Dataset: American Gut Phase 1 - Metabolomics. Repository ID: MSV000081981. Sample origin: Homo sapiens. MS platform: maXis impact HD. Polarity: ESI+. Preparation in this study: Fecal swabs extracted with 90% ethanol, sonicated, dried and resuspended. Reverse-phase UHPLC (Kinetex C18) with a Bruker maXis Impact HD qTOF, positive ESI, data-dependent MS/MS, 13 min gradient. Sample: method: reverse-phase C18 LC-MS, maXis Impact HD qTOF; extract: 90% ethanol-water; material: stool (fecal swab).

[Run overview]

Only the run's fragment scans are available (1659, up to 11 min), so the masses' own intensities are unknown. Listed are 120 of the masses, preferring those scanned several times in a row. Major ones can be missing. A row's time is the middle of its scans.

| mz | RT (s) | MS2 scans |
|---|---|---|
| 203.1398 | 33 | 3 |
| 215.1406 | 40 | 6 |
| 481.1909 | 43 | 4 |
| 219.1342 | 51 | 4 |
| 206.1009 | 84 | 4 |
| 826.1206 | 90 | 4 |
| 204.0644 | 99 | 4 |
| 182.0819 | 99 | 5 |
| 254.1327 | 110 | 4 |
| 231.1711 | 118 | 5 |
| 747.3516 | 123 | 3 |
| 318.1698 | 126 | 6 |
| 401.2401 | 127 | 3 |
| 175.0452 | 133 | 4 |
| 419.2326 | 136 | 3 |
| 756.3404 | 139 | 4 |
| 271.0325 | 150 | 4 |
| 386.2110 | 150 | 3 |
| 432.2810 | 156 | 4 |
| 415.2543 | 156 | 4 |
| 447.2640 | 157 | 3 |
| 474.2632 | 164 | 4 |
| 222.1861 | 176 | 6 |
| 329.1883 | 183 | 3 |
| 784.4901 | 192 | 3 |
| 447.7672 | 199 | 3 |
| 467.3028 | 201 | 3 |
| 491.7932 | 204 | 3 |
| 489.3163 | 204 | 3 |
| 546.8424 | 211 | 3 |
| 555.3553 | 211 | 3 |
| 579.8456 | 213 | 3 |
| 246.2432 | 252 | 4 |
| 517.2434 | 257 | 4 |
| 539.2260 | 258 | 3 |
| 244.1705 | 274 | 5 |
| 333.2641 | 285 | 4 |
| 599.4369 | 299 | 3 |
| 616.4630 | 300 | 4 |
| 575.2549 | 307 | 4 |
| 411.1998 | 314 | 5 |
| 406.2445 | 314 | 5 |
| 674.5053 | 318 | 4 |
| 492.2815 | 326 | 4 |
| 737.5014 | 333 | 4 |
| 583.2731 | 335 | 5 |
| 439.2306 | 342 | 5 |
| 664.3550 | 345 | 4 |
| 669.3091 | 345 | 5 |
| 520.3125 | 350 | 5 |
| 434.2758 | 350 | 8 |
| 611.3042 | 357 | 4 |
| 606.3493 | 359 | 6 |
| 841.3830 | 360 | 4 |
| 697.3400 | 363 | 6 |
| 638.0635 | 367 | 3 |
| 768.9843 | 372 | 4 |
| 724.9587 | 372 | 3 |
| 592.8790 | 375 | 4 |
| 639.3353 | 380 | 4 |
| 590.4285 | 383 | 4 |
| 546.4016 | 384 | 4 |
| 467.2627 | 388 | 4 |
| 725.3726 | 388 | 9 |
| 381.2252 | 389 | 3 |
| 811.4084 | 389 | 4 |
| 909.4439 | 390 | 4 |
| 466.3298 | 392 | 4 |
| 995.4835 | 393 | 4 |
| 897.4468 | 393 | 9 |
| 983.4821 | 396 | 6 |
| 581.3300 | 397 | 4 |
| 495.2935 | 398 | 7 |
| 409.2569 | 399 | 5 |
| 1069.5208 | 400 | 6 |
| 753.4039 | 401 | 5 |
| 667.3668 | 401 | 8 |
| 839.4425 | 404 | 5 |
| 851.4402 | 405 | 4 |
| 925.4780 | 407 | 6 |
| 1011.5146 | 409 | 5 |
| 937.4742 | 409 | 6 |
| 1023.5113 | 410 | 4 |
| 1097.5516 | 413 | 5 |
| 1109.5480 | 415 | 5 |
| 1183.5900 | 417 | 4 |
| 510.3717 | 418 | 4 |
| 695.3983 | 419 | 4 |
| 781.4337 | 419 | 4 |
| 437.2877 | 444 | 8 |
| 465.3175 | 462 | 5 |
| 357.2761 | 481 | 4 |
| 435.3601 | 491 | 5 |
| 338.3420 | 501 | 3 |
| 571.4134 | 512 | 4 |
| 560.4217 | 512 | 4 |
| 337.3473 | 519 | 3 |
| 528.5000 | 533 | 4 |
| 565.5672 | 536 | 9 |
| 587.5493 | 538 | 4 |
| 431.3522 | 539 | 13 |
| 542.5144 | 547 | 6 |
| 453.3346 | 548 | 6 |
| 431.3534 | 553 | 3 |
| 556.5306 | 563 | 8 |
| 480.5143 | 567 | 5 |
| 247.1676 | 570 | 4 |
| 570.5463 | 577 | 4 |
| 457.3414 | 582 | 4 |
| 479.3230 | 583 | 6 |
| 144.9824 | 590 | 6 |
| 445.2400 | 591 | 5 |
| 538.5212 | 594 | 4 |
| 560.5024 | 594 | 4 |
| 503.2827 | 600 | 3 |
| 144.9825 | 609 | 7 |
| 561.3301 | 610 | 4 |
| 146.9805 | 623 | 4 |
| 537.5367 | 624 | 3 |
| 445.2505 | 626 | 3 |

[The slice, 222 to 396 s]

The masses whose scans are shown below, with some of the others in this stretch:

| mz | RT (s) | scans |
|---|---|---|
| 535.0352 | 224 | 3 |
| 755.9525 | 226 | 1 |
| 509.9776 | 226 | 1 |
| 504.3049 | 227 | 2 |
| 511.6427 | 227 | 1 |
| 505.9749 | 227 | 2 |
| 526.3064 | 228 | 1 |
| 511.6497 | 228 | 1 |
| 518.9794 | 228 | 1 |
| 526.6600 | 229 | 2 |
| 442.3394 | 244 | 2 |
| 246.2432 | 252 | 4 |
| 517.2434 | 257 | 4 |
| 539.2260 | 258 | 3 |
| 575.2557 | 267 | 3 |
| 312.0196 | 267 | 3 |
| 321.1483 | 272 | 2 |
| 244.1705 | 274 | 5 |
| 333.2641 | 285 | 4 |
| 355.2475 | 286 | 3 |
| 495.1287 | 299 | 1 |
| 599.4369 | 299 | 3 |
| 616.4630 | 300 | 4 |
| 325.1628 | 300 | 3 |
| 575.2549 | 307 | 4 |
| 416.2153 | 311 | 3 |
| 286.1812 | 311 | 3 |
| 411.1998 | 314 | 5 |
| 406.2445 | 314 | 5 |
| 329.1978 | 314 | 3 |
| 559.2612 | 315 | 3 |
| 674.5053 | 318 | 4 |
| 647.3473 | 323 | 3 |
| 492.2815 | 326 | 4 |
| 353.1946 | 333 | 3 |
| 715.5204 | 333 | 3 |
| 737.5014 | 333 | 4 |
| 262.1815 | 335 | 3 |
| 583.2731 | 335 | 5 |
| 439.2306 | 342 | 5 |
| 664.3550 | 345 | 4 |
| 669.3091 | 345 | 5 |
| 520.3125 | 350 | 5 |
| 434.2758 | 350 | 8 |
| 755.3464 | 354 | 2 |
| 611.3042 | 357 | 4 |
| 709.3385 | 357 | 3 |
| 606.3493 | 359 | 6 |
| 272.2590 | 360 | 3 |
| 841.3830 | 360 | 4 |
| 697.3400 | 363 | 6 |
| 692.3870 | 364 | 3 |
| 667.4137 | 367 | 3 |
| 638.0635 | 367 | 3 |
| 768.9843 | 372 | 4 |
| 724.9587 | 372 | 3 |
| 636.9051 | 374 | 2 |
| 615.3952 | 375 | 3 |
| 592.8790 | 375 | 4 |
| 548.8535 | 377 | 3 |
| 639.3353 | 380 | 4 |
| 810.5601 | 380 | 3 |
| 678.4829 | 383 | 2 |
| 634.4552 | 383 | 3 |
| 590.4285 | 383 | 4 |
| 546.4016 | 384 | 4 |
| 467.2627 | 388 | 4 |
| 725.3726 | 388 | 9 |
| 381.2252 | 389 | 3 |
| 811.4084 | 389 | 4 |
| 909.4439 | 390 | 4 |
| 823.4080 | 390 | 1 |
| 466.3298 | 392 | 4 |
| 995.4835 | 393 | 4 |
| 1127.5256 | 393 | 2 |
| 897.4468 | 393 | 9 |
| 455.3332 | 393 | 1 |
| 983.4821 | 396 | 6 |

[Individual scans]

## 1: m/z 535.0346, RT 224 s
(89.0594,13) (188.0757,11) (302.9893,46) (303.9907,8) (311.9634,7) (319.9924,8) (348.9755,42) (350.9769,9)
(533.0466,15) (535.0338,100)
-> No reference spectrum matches. No formula scored well. Small ions: 89.0594 C4H9O2+. Possible markers: 89.0594 (polyethylene glycol unit).

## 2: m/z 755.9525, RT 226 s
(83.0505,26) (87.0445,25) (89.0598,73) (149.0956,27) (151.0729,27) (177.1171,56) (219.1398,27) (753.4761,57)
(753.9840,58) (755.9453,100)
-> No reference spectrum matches. No formula scored well. Small ions: 89.0598 C4H9O2+, 87.0445 C4H7O2+. Possible markers: 89.0598 (polyethylene glycol unit).

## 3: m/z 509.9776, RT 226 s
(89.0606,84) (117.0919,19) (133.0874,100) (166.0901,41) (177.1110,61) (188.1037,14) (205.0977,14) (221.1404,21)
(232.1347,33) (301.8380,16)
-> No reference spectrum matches. No formula scored well.

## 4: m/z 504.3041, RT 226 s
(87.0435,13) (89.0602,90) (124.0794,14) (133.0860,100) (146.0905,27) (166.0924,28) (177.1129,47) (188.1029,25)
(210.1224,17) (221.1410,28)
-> Composition C21H46NO12+; not identified further.
Peaks:
- 87.0435 C4H7O2+
- 89.0602 C4H9O2+
- 177.1129 C8H17O4+
- 221.1410 C13H19NO2+•

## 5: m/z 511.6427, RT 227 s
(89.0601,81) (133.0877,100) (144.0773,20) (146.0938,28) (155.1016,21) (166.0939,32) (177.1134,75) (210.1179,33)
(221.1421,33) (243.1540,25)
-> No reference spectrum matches. No formula scored well. Small ions: 89.0601 C4H9O2+. Possible markers: 89.0601 (polyethylene glycol unit).

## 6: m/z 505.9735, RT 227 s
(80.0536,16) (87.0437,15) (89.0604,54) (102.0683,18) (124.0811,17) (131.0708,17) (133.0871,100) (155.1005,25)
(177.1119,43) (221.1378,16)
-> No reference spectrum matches. No formula scored well. Small ions: 131.0708 C6H11O3+, 89.0604 C4H9O2+, 87.0437 C4H7O2+. Possible markers: 89.0604 (polyethylene glycol unit).

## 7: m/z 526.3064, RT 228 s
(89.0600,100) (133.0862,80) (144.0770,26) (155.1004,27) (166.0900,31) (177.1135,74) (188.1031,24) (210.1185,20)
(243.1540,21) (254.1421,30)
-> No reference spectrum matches. No formula scored well. Small ions: 89.0600 C4H9O2+. Possible markers: 89.0600 (polyethylene glycol unit).

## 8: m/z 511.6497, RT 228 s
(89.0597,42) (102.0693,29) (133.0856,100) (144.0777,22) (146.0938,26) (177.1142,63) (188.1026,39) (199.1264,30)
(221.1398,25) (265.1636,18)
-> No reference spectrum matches. No formula scored well. Small ions: 89.0597 C4H9O2+. Possible markers: 89.0597 (polyethylene glycol unit).

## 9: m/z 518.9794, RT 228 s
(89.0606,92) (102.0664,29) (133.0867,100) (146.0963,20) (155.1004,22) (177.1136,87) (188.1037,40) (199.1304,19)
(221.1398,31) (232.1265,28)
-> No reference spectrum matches. No formula scored well. Small ions: 146.0963 C10H12N+.

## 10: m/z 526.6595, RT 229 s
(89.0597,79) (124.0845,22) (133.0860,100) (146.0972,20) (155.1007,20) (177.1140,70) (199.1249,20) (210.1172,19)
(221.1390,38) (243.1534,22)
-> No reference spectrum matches. No formula scored well. Small ions: 89.0597 C4H9O2+. Possible markers: 89.0597 (polyethylene glycol unit).

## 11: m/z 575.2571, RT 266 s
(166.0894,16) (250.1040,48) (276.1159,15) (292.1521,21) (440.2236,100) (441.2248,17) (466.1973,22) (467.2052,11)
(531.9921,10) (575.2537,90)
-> Ion C33H36FN2O6+, likely [M+H]+ of C33H35FN2O6; structure open.
Structure candidates for C33H35FN2O6 [M+H]+, most likely first:
- ortho-Hydroxyatorvastatin, CC(C)c1c(C(=O)Nc2ccccc2O)c(-c2ccccc2)c(-c2ccc(F)cc2)n1CCC(O)CC(O)CC(=O)O (21%)
- para-Hydroxyatorvastatin, CC(C)c1c(C(=O)Nc2ccc(O)cc2)c(-c2ccccc2)c(-c2ccc(F)cc2)n1CCC(O)CC(O)CC(=O)O (20%)
- CC(C)c1c(C(=O)Nc2cccc(O)c2)c(-c2ccccc2)c(-c2ccc(F)cc2)n1CCC(O)CC(O)CC(=O)O (8%)
- something else (51%)
Peaks:
- 166.0894 C9H11FN2+•
- 276.1159 C16H17FO3+•
- 292.1521 C16H22NO4+
- 575.2537 precursor

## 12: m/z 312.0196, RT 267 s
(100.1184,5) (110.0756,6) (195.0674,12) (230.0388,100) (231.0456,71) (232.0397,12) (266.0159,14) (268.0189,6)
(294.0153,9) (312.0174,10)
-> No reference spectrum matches. Ranked ion formulas (unconfirmed): C12H11ClN3O3S+ 0.18.

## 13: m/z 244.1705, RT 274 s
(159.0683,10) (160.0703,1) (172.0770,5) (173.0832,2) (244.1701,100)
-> [M+H]+ of C16H21NO: HHQ, CCCCCCCc1cc(=O)c2ccccc2[nH]1.
Structure candidates for C16H21NO [M+H]+, most likely first:
- HHQ, CCCCCCCc1cc(=O)c2ccccc2[nH]1 (100%)
- something else (0%)
Peaks:
- 159.0683 C10H9NO+•
- 244.1701 precursor

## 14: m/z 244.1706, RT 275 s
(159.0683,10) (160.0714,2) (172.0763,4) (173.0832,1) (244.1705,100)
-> [M+H]+ of C16H21NO: HHQ, CCCCCCCc1cc(=O)c2ccccc2[nH]1.
Structure candidates for C16H21NO [M+H]+, most likely first:
- HHQ, CCCCCCCc1cc(=O)c2ccccc2[nH]1 (100%)
- something else (0%)
Peaks:
- 159.0683 C10H9NO+•
- 172.0763 C11H10NO+ (C5H12 lost)
- 173.0832 C11H11NO+•
- 244.1705 precursor

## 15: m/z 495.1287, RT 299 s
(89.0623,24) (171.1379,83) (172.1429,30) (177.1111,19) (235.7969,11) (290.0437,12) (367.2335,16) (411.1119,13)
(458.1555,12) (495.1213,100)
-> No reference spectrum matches. No formula scored well. Small ions: 171.1379 C10H19O2+.

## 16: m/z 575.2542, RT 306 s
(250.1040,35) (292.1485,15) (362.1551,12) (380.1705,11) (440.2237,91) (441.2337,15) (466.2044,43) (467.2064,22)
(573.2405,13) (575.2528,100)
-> [M+H]+ of C33H35FN2O6: para-Hydroxyatorvastatin, CC(C)c1c(C(=O)Nc2ccc(O)cc2)c(-c2ccccc2)c(-c2ccc(F)cc2)n1CCC(O)CC(O)CC(=O)O, or an isomer much like it.
Structure candidates for C33H35FN2O6 [M+H]+, most likely first:
- para-Hydroxyatorvastatin, CC(C)c1c(C(=O)Nc2ccc(O)cc2)c(-c2ccccc2)c(-c2ccc(F)cc2)n1CCC(O)CC(O)CC(=O)O (39%)
- ortho-Hydroxyatorvastatin, CC(C)c1c(C(=O)Nc2ccccc2O)c(-c2ccccc2)c(-c2ccc(F)cc2)n1CCC(O)CC(O)CC(=O)O (12%)
- something else (49%)
Peaks:
- 292.1485 C20H19FN+
- 380.1705 C22H24N2O4+•
- 575.2528 precursor

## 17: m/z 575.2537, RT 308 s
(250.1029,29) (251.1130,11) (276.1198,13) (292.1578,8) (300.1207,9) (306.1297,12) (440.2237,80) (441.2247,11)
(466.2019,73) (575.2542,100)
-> Ion C33H36FN2O6+, likely [M+H]+ of C33H35FN2O6; structure open.
Structure candidates for C33H35FN2O6 [M+H]+, most likely first:
- ortho-Hydroxyatorvastatin, CC(C)c1c(C(=O)Nc2ccccc2O)c(-c2ccccc2)c(-c2ccc(F)cc2)n1CCC(O)CC(O)CC(=O)O (29%)
- para-Hydroxyatorvastatin, CC(C)c1c(C(=O)Nc2ccc(O)cc2)c(-c2ccccc2)c(-c2ccc(F)cc2)n1CCC(O)CC(O)CC(=O)O (23%)
- CC(C)c1c(C(=O)Nc2cccc(O)c2)c(-c2ccccc2)c(-c2ccc(F)cc2)n1CCC(O)CC(O)CC(=O)O (8%)
- CC(C)c1c(C(=O)Nc2ccccc2O)c(-c2ccccc2)c(-c2ccccc2F)n1CCC(O)CC(O)CC(=O)O (4%)
- something else (36%)
Peaks:
- 250.1029 C17H13FN+
- 300.1207 C17H18NO4+
- 306.1297 C20H17FNO+
- 575.2542 precursor

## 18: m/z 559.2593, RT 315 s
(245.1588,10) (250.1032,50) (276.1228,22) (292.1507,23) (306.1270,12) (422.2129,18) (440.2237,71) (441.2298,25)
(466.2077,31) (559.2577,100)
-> Ion C33H36FN2O5+, likely [M+H]+ of C33H35FN2O5; structure open.
Structure candidates for C33H35FN2O5 [M+H]+, most likely first:
- CC(C)c1c(C(=O)Nc2ccccc2)c(-c2ccccc2)c(-c2ccccc2F)n1CCC(O)CC(O)CC(=O)O (16%)
- CC(C)c1c(C(=O)Nc2ccccc2)c(-c2ccc(F)cc2)c(-c2ccccc2)n1CCC(O)CC(O)CC(=O)O (6%)
- CC(C)n1c(CCC(O)CC(O)CC(=O)O)c(-c2ccc(F)cc2)c(-c2ccccc2)c1C(=O)Nc1ccccc1 (5%)
- CC(C)c1c(C(=O)Nc2ccccc2)c(-c2ccccc2)c(-c2cccc(F)c2)n1CCC(O)CC(O)CC(=O)O (3%)
- something else (70%)
Peaks:
- 250.1032 C17H13FN+
- 292.1507 C20H19FN+
- 559.2577 precursor

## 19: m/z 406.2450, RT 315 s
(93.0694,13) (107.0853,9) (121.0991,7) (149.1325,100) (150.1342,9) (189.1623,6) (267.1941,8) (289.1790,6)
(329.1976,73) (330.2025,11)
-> Ion C19H36NO8+, likely [M+NH4]+ of C19H32O8; structure open.
Peaks:
- 93.0694 C7H9+
- 107.0853 C8H11+
- 149.1325 C11H17+
- 189.1623 C14H21+
- 267.1941 C16H27O3+
- 289.1790 C18H25O3+

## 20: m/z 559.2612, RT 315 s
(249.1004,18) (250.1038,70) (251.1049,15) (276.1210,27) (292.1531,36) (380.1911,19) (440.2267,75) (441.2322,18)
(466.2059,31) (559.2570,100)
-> Ion C33H36FN2O5+, likely [M+H]+ of C33H35FN2O5; structure open.
Peaks:
- 276.1210 C15H18NO4+
- 380.1911 C28H25F+•
- 440.2267 C29H29FN2O+•
- 559.2570 precursor

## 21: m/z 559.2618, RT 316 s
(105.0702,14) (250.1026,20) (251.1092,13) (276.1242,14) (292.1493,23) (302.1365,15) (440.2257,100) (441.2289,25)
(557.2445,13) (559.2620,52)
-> Ion C33H36FN2O5+, likely [M+H]+ of C33H35FN2O5; structure open.
Structure candidates for C33H35FN2O5 [M+H]+, most likely first:
- CC(C)c1c(C(=O)Nc2ccccc2)c(-c2ccc(F)cc2)c(-c2ccccc2)n1CCC(O)CC(O)CC(=O)O (6%)
- CC(C)c1c(C(=O)Nc2ccccc2)c(-c2ccccc2)c(-c2ccccc2F)n1CCC(O)CC(O)CC(=O)O (5%)
- something else (89%)
Peaks:
- 250.1026 C17H13FN+
- 251.1092 C17H14FN+•
- 292.1493 C20H19FN+
- 302.1365 C17H20NO4+
- 559.2620 precursor

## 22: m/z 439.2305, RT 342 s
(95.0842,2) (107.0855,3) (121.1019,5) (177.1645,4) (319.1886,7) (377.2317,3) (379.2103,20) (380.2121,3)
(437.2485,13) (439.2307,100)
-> Ion C21H36NaO8+, likely [M+Na]+ of C21H36O8; structure open.
Peaks:
- 107.0855 C8H11+
- 121.1019 C9H13+
- 177.1645 C13H21+
- 439.2307 precursor

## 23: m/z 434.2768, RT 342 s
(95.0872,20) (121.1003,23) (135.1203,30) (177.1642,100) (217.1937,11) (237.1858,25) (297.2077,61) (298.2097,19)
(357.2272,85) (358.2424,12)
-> Composition C21H40NO8+; not identified further. Likely class: Carboxylic acids and derivatives.
Peaks:
- 121.1003 C9H13+
- 177.1642 C13H21+
- 217.1937 C16H25+
- 237.1858 C15H25O2+
- 297.2077 C20H27NO+•
- 357.2272 C19H33O6+ (C2H7NO2 lost)

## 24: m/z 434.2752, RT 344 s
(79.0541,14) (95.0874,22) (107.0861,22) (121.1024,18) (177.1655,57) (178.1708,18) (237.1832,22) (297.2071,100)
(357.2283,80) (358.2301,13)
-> Ion C21H40NO8+, likely [M+NH4]+ of C21H36O8; structure open.
Structure candidates for C21H36O8 [M+NH4]+, most likely first:
- [7-acetyloxy-4,4-bis(3-acetyloxypropyl)heptyl] acetate, CC(=O)OCCCC(CCCOC(C)=O)(CCCOC(C)=O)CCCOC(C)=O (7%)
- [(2S,3S,4R)-2,3,4-triacetyloxytridecyl] acetate, CCCCCCCCCC(OC(C)=O)C(OC(C)=O)C(COC(C)=O)OC(C)=O (5%)
- something else (88%)
Peaks:
- 79.0541 C6H7+
- 107.0861 C8H11+
- 237.1832 C15H25O2+
- 297.2071 C17H29O4+
- 357.2283 C19H33O6+ (C2H7NO2 lost)

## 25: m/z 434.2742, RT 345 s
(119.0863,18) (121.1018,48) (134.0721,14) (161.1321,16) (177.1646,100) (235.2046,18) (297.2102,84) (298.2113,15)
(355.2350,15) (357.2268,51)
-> Ion C21H40NO8+, likely [M+NH4]+ of C21H36O8; structure open.
Structure candidates for C21H36O8 [M+NH4]+, most likely first:
- [7-acetyloxy-4,4-bis(3-acetyloxypropyl)heptyl] acetate, CC(=O)OCCCC(CCCOC(C)=O)(CCCOC(C)=O)CCCOC(C)=O (7%)
- [(2S,3S,4R)-2,3,4-triacetyloxytridecyl] acetate, CCCCCCCCCC(OC(C)=O)C(OC(C)=O)C(COC(C)=O)OC(C)=O (5%)
- something else (88%)
Peaks:
- 121.1018 C9H13+
- 134.0721 C9H10O+•
- 161.1321 C12H17+
- 177.1646 C13H21+
- 235.2046 C16H27O+
- 355.2350 C19H33NO5+•
- 357.2268 C19H33O6+ (C2H7NO2 lost)

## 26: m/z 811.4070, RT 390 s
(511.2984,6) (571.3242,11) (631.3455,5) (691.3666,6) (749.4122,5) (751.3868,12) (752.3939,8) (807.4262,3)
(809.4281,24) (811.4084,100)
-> Best ion formula, uncertain: C39H64NaO16+. A better scan would help confirm this.
Peaks:
- 571.3242 C31H48NaO8+
- 631.3455 C33H52NaO10+
- 751.3868 C37H60NaO14+ (C2H4O2 lost)
- 811.4084 precursor

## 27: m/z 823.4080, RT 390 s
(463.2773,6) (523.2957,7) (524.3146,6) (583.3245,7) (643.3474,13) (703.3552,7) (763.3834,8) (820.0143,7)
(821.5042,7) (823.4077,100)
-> Best ion formula, uncertain: C40H64NaO16+.

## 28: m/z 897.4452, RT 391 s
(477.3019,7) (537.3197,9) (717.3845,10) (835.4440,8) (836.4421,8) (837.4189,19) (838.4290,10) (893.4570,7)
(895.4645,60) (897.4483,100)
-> Best ion formula, uncertain: C43H70NaO18+. A better scan would help confirm this.
Peaks:
- 537.3197 C31H46NaO6+
- 835.4440 C42H68NaO15+ (CH2O3 lost)
- 836.4421 C40H68O18+•
- 837.4189 C41H66NaO16+ (C2H4O2 lost)
- 897.4483 precursor

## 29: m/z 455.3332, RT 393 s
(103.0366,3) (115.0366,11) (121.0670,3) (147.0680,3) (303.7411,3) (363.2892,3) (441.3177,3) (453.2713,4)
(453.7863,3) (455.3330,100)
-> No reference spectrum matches. No formula scored well.

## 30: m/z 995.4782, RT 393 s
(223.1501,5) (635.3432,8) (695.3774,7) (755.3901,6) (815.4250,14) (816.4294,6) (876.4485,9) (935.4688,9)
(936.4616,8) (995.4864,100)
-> Best ion formula, uncertain: C48H76NaO20+. A better scan would help confirm this.
Peaks:
- 755.3901 C31H63O20+
- 936.4616 C46H73NaO18+•
- 995.4864 precursor

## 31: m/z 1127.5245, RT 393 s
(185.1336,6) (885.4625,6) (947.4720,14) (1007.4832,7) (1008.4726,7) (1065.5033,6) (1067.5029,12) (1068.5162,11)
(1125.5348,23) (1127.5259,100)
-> Best ion formula, uncertain: C53H84NaO24+. A better scan would help confirm this.

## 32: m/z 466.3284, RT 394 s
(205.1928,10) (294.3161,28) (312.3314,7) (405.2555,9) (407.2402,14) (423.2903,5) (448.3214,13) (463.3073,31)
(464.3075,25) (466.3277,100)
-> Composition C23H49NO6P+; not identified further. A better scan would help confirm this.

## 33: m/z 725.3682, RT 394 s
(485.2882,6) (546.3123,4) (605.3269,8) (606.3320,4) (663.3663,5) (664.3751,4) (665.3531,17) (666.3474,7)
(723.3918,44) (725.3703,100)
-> Best ion formula, uncertain: C35H58NaO14+. A better scan would help confirm this.

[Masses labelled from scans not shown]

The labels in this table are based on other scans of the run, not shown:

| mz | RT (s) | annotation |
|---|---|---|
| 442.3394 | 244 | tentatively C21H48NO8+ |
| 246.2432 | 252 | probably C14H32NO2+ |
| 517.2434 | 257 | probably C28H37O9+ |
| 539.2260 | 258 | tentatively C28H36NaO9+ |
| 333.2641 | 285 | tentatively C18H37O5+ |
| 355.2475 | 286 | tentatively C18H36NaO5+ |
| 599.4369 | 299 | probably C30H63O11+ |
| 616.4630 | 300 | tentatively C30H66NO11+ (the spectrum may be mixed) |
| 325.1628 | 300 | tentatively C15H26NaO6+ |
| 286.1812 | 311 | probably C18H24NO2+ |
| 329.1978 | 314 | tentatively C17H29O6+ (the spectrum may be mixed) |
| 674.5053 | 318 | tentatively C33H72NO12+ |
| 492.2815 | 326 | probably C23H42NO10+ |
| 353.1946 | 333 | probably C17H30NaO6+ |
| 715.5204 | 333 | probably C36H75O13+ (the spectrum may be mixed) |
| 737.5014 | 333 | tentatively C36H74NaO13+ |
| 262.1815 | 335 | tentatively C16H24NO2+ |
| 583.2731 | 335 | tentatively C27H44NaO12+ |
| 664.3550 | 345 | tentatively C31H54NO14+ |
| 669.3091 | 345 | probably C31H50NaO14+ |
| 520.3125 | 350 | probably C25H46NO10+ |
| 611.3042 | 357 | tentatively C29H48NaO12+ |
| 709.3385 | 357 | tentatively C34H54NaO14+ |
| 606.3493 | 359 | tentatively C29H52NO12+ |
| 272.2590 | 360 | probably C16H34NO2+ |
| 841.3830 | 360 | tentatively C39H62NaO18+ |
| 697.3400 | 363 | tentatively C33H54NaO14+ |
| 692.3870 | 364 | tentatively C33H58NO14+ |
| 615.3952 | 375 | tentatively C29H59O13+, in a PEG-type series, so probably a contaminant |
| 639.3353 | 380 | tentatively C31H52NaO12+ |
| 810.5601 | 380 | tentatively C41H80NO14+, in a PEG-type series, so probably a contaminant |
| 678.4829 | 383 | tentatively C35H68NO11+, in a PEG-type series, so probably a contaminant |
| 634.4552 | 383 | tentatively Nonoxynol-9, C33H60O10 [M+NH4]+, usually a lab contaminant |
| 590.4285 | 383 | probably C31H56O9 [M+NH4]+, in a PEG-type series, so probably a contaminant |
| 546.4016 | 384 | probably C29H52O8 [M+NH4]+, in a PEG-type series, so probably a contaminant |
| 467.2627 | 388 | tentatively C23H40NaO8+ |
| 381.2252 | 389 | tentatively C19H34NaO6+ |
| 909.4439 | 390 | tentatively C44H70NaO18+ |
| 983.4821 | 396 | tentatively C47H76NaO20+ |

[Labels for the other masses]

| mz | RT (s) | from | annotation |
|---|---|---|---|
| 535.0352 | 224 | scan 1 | not assigned |
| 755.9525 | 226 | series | probably a PEG-type polymer or detergent, one of a series 44.026 Da apart in neutral mass |
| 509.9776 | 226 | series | probably a PEG-type polymer or detergent, one of a series 44.026 Da apart in neutral mass |
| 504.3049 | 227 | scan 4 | C21H46NO12+, in a PEG-type series, so probably a contaminant |
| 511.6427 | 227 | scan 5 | not assigned |
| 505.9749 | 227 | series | probably a PEG-type polymer or detergent, one of a series 44.026 Da apart in neutral mass |
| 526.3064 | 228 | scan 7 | not assigned |
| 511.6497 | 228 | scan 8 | not assigned |
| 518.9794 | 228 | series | probably a PEG-type polymer or detergent, one of a series 44.026 Da apart in neutral mass |
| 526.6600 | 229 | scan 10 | not assigned |
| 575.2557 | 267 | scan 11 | probably C33H35FN2O6 [M+H]+ |
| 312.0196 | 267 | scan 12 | not assigned |
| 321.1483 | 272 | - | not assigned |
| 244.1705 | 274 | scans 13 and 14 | HHQ, C16H21NO [M+H]+ |
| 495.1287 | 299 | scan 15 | not assigned |
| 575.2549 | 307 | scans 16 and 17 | para-Hydroxyatorvastatin or an isomer, C33H35FN2O6 [M+H]+ |
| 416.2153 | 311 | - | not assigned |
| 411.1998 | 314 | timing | probably [M+Na]+ of the molecule that gives 406.2445 (C19H32O8) |
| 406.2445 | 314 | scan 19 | probably C19H32O8 [M+NH4]+ |
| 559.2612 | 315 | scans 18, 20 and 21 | probably C33H35FN2O5 [M+H]+ |
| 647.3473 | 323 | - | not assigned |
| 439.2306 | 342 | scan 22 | probably C21H36O8 [M+Na]+ |
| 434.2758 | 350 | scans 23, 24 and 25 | probably C21H36O8 [M+NH4]+ |
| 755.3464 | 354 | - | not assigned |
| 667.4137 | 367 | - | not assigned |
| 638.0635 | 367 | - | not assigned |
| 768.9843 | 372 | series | probably a PEG-type polymer or detergent, one of a series 44.026 Da apart in neutral mass |
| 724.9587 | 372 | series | probably a PEG-type polymer or detergent, one of a series 44.026 Da apart in neutral mass |
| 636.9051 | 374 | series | probably a PEG-type polymer or detergent, one of a series 44.026 Da apart in neutral mass |
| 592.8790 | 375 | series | probably a PEG-type polymer or detergent, one of a series 44.026 Da apart in neutral mass |
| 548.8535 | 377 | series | probably a PEG-type polymer or detergent, one of a series 44.026 Da apart in neutral mass |
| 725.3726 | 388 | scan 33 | tentatively C35H58NaO14+ |
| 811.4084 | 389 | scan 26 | tentatively C39H64NaO16+ |
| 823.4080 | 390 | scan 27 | tentatively C40H64NaO16+ |
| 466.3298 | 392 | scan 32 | probably C23H49NO6P+ |
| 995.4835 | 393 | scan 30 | tentatively C48H76NaO20+ |
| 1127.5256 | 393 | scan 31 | tentatively C53H84NaO24+ |
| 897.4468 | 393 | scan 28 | tentatively C43H70NaO18+ |
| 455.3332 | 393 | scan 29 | not assigned |

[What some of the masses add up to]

- At 314 s, 2 masses probably come from one molecule, C19H32O8: 406.2445 [M+NH4]+ and 411.1998 [M+Na]+.